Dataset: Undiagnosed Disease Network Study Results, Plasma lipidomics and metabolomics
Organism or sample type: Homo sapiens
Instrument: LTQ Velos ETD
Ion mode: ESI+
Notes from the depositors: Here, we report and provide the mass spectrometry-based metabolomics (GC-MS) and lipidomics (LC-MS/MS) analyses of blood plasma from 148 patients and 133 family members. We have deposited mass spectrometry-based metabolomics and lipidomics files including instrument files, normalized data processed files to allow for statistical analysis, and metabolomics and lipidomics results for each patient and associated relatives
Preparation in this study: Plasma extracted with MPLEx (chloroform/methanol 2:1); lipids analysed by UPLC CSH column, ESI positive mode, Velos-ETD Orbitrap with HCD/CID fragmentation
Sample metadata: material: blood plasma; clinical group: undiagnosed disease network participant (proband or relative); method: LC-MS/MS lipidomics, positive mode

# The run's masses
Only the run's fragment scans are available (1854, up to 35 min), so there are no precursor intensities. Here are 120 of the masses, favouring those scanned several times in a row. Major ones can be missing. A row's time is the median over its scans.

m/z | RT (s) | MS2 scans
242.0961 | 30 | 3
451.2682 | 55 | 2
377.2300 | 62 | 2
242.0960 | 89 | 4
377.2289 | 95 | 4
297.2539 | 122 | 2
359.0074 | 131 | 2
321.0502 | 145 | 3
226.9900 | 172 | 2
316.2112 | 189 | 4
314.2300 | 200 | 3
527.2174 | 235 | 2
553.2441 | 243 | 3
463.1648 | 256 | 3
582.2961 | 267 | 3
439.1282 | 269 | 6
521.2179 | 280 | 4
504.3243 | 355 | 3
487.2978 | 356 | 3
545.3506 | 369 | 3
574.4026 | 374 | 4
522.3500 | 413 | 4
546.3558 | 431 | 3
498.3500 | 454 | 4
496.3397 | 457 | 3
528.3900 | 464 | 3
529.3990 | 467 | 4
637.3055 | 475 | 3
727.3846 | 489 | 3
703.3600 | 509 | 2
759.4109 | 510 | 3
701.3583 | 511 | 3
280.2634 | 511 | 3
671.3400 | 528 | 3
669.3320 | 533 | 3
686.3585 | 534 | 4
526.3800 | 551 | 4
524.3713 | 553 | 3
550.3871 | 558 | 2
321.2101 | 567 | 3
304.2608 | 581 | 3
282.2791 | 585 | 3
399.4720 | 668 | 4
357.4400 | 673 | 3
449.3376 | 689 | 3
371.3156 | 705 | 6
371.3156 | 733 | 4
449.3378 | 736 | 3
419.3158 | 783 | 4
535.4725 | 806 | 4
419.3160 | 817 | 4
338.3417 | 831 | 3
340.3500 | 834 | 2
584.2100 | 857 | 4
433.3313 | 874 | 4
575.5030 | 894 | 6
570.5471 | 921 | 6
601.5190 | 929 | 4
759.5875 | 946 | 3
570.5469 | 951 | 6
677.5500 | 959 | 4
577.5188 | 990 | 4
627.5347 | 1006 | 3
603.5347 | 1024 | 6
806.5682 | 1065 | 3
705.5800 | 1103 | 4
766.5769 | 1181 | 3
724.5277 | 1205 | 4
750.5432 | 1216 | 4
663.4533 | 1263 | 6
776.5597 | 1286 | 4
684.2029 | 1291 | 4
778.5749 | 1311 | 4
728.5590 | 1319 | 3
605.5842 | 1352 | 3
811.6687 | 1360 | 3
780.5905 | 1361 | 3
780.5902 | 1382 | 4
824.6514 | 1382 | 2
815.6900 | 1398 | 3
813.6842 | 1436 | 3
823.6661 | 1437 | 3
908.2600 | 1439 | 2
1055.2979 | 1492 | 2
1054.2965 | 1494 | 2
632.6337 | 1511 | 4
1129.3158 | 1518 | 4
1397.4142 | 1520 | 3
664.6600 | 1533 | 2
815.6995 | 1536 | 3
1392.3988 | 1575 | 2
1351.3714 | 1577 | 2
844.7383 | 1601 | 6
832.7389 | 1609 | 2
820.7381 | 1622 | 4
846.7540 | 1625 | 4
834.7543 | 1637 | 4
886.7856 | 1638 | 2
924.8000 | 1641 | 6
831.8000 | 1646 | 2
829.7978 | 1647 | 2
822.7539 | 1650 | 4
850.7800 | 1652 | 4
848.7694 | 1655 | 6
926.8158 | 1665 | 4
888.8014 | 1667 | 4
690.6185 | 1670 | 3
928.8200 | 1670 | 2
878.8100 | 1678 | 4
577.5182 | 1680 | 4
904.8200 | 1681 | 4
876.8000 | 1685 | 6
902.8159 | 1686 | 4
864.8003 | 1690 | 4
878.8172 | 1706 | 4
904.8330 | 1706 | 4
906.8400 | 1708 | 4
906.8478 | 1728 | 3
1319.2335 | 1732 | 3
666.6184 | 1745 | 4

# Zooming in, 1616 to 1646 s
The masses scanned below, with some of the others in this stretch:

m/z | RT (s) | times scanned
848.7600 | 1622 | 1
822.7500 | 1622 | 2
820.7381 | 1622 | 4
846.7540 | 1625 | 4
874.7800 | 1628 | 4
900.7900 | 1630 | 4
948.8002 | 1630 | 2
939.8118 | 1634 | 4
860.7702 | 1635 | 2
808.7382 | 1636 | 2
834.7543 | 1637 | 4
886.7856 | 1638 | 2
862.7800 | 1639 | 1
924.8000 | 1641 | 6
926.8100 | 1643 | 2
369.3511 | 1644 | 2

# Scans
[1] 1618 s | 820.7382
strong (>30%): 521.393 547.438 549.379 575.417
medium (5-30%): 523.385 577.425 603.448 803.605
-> Composition C51H98NO6+; not identified further. A better scan would help confirm this. Some main peaks are unassigned, so the spectrum may be mixed.

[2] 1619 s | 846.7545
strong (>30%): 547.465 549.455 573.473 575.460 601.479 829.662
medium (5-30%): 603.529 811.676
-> Best ion formula, uncertain: C53H100NO6+. Some main peaks are unassigned, so the spectrum may be mixed.

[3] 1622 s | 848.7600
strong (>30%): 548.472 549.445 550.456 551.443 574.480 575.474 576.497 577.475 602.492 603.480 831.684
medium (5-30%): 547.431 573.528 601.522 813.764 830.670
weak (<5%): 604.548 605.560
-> Best ion formula, uncertain: C53H100NO6+. What was isolated is the M+2 isotope of that ion.

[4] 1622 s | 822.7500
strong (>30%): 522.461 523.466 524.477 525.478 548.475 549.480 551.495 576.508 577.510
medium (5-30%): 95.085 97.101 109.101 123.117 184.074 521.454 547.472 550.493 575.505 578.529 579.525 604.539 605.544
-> Best ion formula, uncertain: C51H100NO6+. A better scan would help confirm this.

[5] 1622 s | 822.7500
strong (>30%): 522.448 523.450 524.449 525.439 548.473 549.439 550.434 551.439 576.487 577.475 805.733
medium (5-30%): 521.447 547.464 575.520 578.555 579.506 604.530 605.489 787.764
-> Best ion formula, uncertain: C51H100NO6+. A better scan would help confirm this. Some main peaks are unassigned, so the spectrum may be mixed.

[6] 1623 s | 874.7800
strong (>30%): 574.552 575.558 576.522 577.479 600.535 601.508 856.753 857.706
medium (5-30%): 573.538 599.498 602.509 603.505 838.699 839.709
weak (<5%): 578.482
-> Best ion formula, uncertain: C55H102NO6+. What was isolated is the M+2 isotope of that ion.

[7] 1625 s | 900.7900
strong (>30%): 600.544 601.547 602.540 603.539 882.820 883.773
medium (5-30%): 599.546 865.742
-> Best ion formula, uncertain: C57H104NO6+. What was isolated is the M+2 isotope of that ion.

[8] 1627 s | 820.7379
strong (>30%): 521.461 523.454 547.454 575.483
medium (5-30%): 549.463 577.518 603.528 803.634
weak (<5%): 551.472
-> Composition C51H98NO6+; not identified further. A better scan would help confirm this. Some main peaks are unassigned, so the spectrum may be mixed.

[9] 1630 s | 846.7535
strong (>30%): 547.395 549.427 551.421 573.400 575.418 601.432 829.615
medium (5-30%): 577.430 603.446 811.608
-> Composition C53H100NO6+; not identified further. A better scan would help confirm this. Some main peaks are unassigned, so the spectrum may be mixed.

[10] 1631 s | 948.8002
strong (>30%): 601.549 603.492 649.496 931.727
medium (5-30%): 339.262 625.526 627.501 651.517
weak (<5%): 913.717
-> Best ion formula, uncertain: C61H106NO6+.

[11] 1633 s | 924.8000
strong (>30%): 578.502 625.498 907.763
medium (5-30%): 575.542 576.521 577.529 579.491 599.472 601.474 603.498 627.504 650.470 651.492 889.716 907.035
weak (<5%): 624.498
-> Composition C59H106NO6+; not identified further.

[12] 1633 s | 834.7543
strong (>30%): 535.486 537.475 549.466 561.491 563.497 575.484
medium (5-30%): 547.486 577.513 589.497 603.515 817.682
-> Best ion formula, uncertain: C52H100NO6+.

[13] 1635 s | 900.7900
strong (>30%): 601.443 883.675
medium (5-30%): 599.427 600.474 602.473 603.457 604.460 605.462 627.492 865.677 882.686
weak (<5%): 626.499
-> Best ion formula, uncertain: C57H104NO6+. What was isolated is the M+2 isotope of that ion.

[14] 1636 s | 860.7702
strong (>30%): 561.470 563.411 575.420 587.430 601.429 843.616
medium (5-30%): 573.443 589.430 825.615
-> Best ion formula, uncertain: C54H102NO6+. Some main peaks are unassigned, so the spectrum may be mixed.

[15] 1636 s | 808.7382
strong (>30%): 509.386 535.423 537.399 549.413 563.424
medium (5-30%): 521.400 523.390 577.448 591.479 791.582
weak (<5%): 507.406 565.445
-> Best ion formula, uncertain: C50H98NO6+. A better scan would help confirm this. Some main peaks are unassigned, so the spectrum may be mixed.

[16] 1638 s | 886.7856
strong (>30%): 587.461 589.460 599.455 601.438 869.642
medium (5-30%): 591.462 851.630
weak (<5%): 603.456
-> Composition C56H104NO6+; not identified further. A better scan would help confirm this. Some main peaks are unassigned, so the spectrum may be mixed.

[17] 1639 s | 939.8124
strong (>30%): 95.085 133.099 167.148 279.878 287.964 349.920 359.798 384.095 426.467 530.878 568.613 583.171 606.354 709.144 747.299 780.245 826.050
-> Composition C59H107N2O6+; not identified further. This ion alone may not settle the call.

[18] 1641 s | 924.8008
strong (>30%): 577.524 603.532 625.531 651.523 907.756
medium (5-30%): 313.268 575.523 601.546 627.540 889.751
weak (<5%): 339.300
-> Composition C59H106NO6+; not identified further.

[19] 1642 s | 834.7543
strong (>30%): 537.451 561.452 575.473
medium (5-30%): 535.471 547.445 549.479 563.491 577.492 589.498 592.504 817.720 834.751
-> Best ion formula, uncertain: C52H100NO6+.

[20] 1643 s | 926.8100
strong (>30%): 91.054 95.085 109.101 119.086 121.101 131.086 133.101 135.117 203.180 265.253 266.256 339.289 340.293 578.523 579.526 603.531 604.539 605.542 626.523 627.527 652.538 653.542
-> Composition C59H106NO6+; not identified further. What was isolated is the M+2 isotope of that ion.

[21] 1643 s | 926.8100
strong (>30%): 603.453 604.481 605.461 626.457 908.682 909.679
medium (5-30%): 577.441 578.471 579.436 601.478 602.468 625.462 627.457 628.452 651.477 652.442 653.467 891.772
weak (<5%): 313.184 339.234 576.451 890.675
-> Composition C59H106NO6+; not identified further. What was isolated is the M+2 isotope of that ion.

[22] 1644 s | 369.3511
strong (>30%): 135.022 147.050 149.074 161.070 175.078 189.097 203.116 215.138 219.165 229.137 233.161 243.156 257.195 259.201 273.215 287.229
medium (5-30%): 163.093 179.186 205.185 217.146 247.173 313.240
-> Composition C27H45+; not identified further. A better scan would help confirm this. Some main peaks are unassigned, so the spectrum may be mixed.

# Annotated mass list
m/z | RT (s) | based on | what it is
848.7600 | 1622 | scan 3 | perhaps an isotope peak of C53H100NO6+
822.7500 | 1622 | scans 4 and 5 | tentatively C51H100NO6+
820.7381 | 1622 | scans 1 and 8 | probably C51H98NO6+ (the spectrum may be mixed)
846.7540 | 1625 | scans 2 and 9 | tentatively C53H100NO6+ (the spectrum may be mixed)
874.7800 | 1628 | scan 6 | perhaps an isotope peak of C55H102NO6+
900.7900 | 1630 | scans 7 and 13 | perhaps an isotope peak of C57H104NO6+
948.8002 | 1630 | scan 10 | tentatively C61H106NO6+
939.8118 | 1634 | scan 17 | probably C59H107N2O6+
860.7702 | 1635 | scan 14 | tentatively C54H102NO6+ (the spectrum may be mixed)
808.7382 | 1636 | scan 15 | tentatively C50H98NO6+ (the spectrum may be mixed)
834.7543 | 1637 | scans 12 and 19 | tentatively C52H100NO6+
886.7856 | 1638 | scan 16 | probably C56H104NO6+ (the spectrum may be mixed)
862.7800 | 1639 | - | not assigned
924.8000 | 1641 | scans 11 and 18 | probably C59H106NO6+
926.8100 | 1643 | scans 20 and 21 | perhaps an isotope peak of C59H106NO6+
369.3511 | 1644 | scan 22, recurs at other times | probably C27H45+ (the spectrum may be mixed) (perhaps background, or a peak's tail)